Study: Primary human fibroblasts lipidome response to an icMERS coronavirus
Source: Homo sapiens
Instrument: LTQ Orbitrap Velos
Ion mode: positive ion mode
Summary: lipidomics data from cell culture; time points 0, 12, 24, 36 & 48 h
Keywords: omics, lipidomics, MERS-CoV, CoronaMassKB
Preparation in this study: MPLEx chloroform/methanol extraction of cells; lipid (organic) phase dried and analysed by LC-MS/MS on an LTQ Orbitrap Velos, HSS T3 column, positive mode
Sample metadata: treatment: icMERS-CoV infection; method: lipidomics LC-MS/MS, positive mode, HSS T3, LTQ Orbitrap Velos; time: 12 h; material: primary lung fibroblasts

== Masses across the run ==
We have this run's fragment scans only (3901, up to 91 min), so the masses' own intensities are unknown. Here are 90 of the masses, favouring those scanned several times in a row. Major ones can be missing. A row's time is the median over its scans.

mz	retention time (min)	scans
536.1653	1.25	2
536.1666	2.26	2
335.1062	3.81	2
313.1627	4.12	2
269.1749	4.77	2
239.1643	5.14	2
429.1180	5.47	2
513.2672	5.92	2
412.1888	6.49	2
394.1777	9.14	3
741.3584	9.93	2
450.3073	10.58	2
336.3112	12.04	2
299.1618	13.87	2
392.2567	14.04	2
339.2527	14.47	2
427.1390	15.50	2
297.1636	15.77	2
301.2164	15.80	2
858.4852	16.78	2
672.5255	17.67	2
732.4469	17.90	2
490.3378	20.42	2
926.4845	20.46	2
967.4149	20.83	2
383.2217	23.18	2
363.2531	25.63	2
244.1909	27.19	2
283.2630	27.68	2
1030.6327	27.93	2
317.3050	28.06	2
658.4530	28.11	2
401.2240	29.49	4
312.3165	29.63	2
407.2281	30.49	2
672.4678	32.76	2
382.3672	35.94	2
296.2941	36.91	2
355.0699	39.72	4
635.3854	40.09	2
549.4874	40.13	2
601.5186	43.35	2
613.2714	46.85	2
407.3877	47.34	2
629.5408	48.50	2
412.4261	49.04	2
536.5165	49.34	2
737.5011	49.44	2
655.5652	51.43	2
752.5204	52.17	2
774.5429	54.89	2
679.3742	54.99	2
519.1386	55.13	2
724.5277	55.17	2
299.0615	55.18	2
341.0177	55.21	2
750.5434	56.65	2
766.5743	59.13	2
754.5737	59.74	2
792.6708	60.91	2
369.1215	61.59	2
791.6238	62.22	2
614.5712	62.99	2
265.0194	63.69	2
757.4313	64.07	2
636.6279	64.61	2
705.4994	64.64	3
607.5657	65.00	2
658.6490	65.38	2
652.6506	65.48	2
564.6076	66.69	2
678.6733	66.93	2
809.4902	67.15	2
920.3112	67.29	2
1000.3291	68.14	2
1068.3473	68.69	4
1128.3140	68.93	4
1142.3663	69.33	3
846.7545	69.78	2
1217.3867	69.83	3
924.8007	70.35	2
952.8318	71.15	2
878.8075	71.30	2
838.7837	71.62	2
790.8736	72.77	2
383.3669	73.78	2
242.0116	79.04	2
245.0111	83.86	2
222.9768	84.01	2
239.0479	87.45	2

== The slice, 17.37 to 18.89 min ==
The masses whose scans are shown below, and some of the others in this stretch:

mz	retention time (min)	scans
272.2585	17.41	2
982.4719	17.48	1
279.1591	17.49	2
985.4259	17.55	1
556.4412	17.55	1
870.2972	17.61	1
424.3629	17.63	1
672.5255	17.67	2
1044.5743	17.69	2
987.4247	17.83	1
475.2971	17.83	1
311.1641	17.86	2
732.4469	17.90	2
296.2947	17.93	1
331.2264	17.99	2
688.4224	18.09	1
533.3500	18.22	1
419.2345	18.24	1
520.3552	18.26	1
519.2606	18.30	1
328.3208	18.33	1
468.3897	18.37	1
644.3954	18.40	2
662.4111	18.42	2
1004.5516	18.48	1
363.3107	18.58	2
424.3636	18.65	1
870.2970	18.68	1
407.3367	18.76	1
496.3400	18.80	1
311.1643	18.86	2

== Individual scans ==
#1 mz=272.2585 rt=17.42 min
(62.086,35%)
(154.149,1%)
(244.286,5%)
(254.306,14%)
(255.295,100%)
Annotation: The ion is C16H34NO2+. Some main peaks are unassigned, so the spectrum may be mixed.

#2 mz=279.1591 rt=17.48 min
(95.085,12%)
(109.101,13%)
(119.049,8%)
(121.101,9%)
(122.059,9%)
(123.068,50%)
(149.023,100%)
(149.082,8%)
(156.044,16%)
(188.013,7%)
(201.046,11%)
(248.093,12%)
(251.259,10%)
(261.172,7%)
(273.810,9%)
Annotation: [M+H]+ of C16H22O4; a weak lead is Dibutyl phthalate, CCCCOC(=O)c1ccccc1C(=O)OCCCC or something close to it. Likely class: Benzene and substituted derivatives.
Chance of each structure for C16H22O4 [M+H]+:
  Dibutyl phthalate, CCCCOC(=O)c1ccccc1C(=O)OCCCC (0.22)
  Diisobutyl phthalate, CC(C)COC(=O)c1ccccc1C(=O)OCC(C)C (0.04)
  Octyl hydrogen phthalate, CCCCCCCCOC(=O)c1ccccc1C(=O)O (0.04)
  something else (0.70)
Peaks:
  149.023 C8H5O3+
  121.101 C9H13+
  119.049 C8H7O+
  109.101 C8H13+
  95.085 C7H11+

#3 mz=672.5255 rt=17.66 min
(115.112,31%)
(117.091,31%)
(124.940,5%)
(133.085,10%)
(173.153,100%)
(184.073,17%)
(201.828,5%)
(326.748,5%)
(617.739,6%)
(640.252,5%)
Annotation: Ion C34H74NO11+, likely [M+NH4]+ of C34H70O11; structure open. Likely class: Organooxygen compounds.
Chance of each structure for C34H70O11 [M+NH4]+:
  CCCCOC(C)COC(C)COC(C)COC(C)COC(C)COC(C)COC(C)COC(C)COC(C)COC(C)CO (0.20)
  CCCCOCC(C)OCC(C)OCC(C)OCC(C)OCC(C)OCC(C)OCC(C)OCC(C)OCC(C)OCC(C)O (in silico) (0.13)
  something else (0.67)
Peaks:
  173.153 C10H21O2+
  133.085 C6H13O3+
  117.091 C6H13O2+
  115.112 C7H15O+

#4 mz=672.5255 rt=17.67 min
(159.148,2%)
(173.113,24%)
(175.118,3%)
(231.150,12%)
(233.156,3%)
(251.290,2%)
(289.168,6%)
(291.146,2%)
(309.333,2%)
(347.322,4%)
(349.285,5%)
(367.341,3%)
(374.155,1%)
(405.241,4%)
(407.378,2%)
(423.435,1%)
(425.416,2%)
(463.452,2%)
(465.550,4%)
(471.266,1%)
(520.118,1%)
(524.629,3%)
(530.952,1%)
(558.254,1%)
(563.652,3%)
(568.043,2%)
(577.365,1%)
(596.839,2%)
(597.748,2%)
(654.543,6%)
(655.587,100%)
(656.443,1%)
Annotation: The ion is C34H74NO11+. This scan alone may not settle the call. Some main peaks are unassigned, so the spectrum may be mixed.

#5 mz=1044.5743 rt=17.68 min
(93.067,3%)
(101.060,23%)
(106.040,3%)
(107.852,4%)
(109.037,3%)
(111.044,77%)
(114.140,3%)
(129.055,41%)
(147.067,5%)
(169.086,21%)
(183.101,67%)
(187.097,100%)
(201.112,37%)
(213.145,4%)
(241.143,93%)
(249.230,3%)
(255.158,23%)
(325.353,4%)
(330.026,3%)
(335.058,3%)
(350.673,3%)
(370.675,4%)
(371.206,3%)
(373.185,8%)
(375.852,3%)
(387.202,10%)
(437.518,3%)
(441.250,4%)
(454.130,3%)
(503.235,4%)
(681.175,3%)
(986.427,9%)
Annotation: Best ion formula, uncertain: C52H86NO20+.
Peaks:
  441.250 C23H37O8+
  387.202 C19H31O8+
  373.185 C18H29O8+
  255.158 C14H23O4+
  241.143 C13H21O4+
  201.112 C10H17O4+
  187.097 C9H15O4+
  183.101 C10H15O3+
  169.086 C9H13O3+
  129.055 C6H9O3+
  111.044 C6H7O2+
  101.060 C5H9O2+

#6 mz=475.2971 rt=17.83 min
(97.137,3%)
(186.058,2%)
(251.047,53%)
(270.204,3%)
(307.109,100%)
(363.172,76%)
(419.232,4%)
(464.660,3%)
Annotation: Ion C28H44O4P+, likely [M+H]+ of C28H43O4P; structure open. Likely class: Organic phosphoric acids and derivatives.
Chance of each structure for C28H43O4P [M+H]+:
  bis(2,4-ditert-butylphenyl) hydrogen phosphate, CC(C)(C)c1ccc(OP(=O)(O)Oc2ccc(C(C)(C)C)cc2C(C)(C)C)c(C(C)(C)C)c1 (0.35)
  something else (0.65)
Peaks:
  363.172 C20H28O4P+
  307.109 C16H20O4P+
  251.047 C12H12O4P+

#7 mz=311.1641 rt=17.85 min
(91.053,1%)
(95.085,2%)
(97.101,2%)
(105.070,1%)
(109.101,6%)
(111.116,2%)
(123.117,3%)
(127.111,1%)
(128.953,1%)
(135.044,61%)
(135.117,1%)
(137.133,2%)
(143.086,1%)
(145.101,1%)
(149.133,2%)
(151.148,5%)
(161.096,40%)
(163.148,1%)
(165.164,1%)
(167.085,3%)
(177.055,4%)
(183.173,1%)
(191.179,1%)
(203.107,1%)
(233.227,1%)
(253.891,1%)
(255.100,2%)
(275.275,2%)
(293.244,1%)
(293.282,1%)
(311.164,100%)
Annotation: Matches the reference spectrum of Avobenzone. Formula C20H22O3, ion [M+H]+, structure COc1ccc(C(=O)CC(=O)c2ccc(C(C)(C)C)cc2)cc1. Class: Linear 1,3-diarylpropanoids.
Peaks:
  311.164 C20H23O3+ (precursor)
  203.107 C13H15O2+ (*C(=O)CC(=O)c1ccc(C(C)(C)C)cc1)
  177.055 C10H9O3+ (*C(=O)CC(=O)c1ccc(OC)cc1)
  161.096 C11H13O+ (*C(=O)c1ccc(C(C)(C)C)cc1)
  149.133 C11H17+
  137.133 C10H17+
  135.117 C10H15+ (*c1ccc(C(C)(C)C)cc1)
  135.044 C8H7O2+ methylenedioxybenzyl or methoxybenzoyl
  123.117 C9H15+
  111.116 C8H15+
  109.101 C8H13+
  97.101 C7H13+
  95.085 C7H11+

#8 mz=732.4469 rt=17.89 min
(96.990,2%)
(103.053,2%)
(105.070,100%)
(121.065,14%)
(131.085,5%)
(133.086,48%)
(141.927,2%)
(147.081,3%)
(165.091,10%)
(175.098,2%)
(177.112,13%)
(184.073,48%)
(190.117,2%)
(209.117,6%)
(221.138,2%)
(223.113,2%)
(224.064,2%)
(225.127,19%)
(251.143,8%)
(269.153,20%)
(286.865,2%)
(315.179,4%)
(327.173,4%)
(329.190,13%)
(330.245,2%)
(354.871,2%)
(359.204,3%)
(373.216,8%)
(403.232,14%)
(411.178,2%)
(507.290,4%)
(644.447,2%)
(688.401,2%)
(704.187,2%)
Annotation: Small ions: 133.086 C6H13O3+, 131.085 C10H11+, 121.065 C8H9O+, 105.070 C8H9+. Possible markers: 133.086 (polyethylene glycol unit).

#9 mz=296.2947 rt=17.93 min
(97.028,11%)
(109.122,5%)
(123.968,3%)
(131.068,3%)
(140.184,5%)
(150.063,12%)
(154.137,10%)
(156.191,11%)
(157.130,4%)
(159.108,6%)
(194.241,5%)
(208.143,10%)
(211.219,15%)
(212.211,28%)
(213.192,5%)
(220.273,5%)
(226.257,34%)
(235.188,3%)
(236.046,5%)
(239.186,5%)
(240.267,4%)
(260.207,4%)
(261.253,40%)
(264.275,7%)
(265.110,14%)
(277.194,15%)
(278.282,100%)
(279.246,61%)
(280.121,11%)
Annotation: Best ion formula, uncertain: C19H38NO+. Some main peaks are unassigned, so the spectrum may be mixed.

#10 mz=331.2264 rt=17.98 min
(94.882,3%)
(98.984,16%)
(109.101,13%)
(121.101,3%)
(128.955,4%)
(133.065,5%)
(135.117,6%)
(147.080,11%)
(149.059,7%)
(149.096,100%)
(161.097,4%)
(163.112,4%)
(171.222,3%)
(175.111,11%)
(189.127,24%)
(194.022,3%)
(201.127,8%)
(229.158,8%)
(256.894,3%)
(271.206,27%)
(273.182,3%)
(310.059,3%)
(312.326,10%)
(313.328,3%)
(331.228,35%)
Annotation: Ion C21H31O3+, likely [M+H]+ of C21H30O3; structure open.
Chance of each structure for C21H30O3 [M+H]+:
  COC(=O)C1(C)CCCC2(C)Oc3ccc(C(C)C)cc3CCC21 (0.23)
  Totarol-19-Carboxylic Acid, Methyl Ester, COC(=O)C1(C)CCCC2(C)c3ccc(O)c(C(C)C)c3CCC12 (0.07)
  COC(=O)C1(C)CCCC2(C)c3cc(O)c(C(C)C)cc3CCC12 (0.06)
  CCCc1cc2c(cc1O)C1(C)CCCC(C)(C(=O)OC)C1CC2 (0.06)
  something else (0.58)
Peaks:
  331.228 C21H31O3+ (precursor)
  271.206 C19H27O+
  229.158 C16H21O+
  201.127 C14H17O+
  189.127 C13H17O+
  175.111 C12H15O+
  163.112 C11H15O+
  149.096 C10H13O+
  149.059 C9H9O2+
  147.080 C10H11O+
  135.117 C10H15+
  133.065 C9H9O+
  109.101 C8H13+

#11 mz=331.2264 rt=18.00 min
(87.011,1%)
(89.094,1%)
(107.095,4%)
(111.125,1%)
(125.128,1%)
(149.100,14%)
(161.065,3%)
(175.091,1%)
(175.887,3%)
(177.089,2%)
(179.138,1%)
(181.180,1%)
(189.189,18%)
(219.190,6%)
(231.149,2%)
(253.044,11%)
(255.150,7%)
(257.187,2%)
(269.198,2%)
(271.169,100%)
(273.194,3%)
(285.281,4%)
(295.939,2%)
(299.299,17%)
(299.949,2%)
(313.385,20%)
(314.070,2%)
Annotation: Best ion formula, uncertain: C21H31O3+. Likely class: Prenol lipids.
Peaks:
  271.169 C18H23O2+

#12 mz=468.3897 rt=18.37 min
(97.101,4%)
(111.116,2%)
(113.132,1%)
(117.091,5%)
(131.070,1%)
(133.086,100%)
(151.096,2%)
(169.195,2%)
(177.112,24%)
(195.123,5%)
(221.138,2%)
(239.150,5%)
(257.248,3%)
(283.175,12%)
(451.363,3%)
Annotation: Ion C24H54NO7+, likely [M+NH4]+ of C24H50O7; structure open. Likely class: Organooxygen compounds.
Peaks:
  283.175 C12H27O7+
  239.150 C10H23O6+
  195.123 C8H19O5+
  117.091 C6H13O2+

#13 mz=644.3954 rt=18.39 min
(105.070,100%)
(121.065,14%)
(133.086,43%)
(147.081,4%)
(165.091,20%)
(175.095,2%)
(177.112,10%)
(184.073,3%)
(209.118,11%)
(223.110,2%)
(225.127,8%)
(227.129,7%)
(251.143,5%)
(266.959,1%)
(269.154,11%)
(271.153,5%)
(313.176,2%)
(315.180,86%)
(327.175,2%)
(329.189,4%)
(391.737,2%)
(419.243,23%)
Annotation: Small ions: 165.091 C10H13O2+, 133.086 C6H13O3+, 121.065 C8H9O+, 105.070 C8H9+. Possible markers: 133.086 (polyethylene glycol unit). Tentative formulas, best first: C40H54NO6+ 0.39.

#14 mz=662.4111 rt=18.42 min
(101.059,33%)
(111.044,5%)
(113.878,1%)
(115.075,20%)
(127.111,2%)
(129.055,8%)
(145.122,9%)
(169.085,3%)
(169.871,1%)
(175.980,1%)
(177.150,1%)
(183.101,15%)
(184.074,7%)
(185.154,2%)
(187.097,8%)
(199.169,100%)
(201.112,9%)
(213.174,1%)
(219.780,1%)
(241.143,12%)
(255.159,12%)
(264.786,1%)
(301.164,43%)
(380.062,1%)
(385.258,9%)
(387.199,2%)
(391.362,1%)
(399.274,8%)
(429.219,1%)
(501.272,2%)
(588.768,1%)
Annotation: Tentative formulas, best first: C33H60NO12+ 0.73. The first would be C33H56O12 as [M+NH4]+. Assuming C33H60NO12+: assigned ions: 399.274 C22H39O6+, 385.258 C21H37O6+, 301.164 C15H25O6+, 255.159 C14H23O4+, 241.143 C13H21O4+, 201.112 C10H17O4+, 199.169 C12H23O2+, 187.097 C9H15O4+, 183.101 C10H15O3+, 145.122 C8H17O2+, 129.055 C6H9O3+, 115.075 C6H11O2+, 111.044 C6H7O2+, 101.059 C5H9O2+.

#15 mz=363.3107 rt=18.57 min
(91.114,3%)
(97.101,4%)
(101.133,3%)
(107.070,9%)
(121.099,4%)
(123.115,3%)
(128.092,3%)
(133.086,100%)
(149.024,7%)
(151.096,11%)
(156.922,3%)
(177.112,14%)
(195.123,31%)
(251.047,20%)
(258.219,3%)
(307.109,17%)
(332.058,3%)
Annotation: Ion C20H43O5+, likely [M+H]+ of C20H42O5; structure open. Likely class: Organooxygen compounds.
Peaks:
  195.123 C8H19O5+
  151.096 C6H15O4+
  107.070 C4H11O3+

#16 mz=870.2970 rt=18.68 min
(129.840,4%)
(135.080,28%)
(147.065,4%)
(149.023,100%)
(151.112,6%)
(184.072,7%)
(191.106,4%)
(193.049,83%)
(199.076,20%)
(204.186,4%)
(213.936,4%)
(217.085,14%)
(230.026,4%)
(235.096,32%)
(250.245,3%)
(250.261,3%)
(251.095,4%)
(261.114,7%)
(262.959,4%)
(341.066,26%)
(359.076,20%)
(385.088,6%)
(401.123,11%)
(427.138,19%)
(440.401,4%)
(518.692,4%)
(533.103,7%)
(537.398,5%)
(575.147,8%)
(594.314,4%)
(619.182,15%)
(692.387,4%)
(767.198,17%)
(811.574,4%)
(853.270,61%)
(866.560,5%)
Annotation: Best ion formula, uncertain: C46H48NO16+.
Peaks:
  853.270 C46H45O16+
  767.198 C41H35O15+
  619.182 C33H31O12+
  427.138 C23H23O8+
  401.123 C21H21O8+
  359.076 C18H15O8+
  341.066 C18H13O7+
  235.096 C13H15O4+
  217.085 C13H13O3+
  199.076 C13H11O2+
  193.049 C10H9O4+
  191.106 C12H15O2+
  151.112 C10H15O+
  149.023 C8H5O3+
  147.065 C6H11O4+
  135.080 C9H11O+

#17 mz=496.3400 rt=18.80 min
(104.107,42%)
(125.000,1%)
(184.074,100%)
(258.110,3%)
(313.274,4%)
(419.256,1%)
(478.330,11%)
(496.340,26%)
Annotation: lysophosphatidylcholine; LPC 16:0; C24H50NO7P; [M+H]+. Branching and the place of the chain on the backbone are not determined.
Peaks:
  496.340 C24H51NO7P+ (precursor)
  478.330 C24H49NO6P+
  184.074 C5H15NO4P+
  104.107 C5H14NO+

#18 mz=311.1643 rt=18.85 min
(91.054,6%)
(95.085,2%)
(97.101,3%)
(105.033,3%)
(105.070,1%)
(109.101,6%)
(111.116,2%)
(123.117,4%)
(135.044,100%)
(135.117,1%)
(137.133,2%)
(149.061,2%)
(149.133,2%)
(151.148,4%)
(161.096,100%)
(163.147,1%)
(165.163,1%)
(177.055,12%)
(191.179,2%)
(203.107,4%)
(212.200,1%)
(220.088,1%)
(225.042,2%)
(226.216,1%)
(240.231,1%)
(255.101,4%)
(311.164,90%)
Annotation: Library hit: Avobenzone; C20H22O3; [M+H]+; COc1ccc(C(=O)CC(=O)c2ccc(C(C)(C)C)cc2)cc1. Compound class: Phenylpropanoids and polyketides / Linear 1,3-diarylpropanoids.
Peaks:
  311.164 C20H23O3+ (precursor)
  255.101 C16H15O3+ (*c1ccc(C(=O)CC(=O)c2ccc(OC)cc2)cc1)
  203.107 C13H15O2+ (*C(=O)CC(=O)c1ccc(C(C)(C)C)cc1)
  177.055 C10H9O3+ (*C(=O)CC(=O)c1ccc(OC)cc1)
  161.096 C11H13O+ (*C(=O)c1ccc(C(C)(C)C)cc1)
  149.133 C11H17+
  137.133 C10H17+
  135.117 C10H15+ (*c1ccc(C(C)(C)C)cc1)
  135.044 C8H7O2+ methylenedioxybenzyl or methoxybenzoyl
  123.117 C9H15+
  111.116 C8H15+
  109.101 C8H13+
  105.033 C7H5O+ benzoyl
  97.101 C7H13+
  95.085 C7H11+

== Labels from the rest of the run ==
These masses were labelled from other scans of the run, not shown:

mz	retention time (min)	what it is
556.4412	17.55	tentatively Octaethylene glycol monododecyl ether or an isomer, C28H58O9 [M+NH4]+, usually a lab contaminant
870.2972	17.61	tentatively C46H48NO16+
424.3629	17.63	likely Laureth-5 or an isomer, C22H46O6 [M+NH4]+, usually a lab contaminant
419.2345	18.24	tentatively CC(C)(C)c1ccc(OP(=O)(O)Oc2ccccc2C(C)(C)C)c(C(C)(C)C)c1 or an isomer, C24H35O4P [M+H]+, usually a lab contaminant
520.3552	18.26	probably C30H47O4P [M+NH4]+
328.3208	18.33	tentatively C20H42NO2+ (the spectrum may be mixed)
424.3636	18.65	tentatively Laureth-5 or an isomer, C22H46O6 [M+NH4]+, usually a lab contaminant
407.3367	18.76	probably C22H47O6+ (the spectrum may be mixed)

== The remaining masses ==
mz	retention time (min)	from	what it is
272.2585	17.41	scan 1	probably C16H34NO2+ (the spectrum may be mixed)
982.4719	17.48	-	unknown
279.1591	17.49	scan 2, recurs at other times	tentatively Dibutyl phthalate or an isomer, C16H22O4 [M+H]+, usually a lab contaminant (perhaps background, or a peak's tail)
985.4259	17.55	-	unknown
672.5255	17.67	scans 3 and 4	probably C34H70O11 [M+NH4]+
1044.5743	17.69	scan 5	tentatively C52H86NO20+
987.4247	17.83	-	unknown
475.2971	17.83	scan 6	probably C28H43O4P [M+H]+
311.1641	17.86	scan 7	putatively Avobenzone, C20H22O3 [M+H]+
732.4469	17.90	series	likely a PEG-type polymer or detergent, in a series 44.026 Da apart in neutral mass
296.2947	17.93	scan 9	tentatively C19H38NO+ (the spectrum may be mixed)
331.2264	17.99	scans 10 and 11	probably C21H30O3 [M+H]+
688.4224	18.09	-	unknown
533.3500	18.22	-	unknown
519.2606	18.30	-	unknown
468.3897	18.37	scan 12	probably C24H50O7 [M+NH4]+
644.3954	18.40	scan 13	unknown
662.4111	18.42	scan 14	unknown
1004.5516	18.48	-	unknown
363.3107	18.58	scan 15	probably C20H42O5 [M+H]+
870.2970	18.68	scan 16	tentatively C46H48NO16+
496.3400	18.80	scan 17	LPC 16:0, C24H50NO7P [M+H]+
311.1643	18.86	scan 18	putatively Avobenzone, C20H22O3 [M+H]+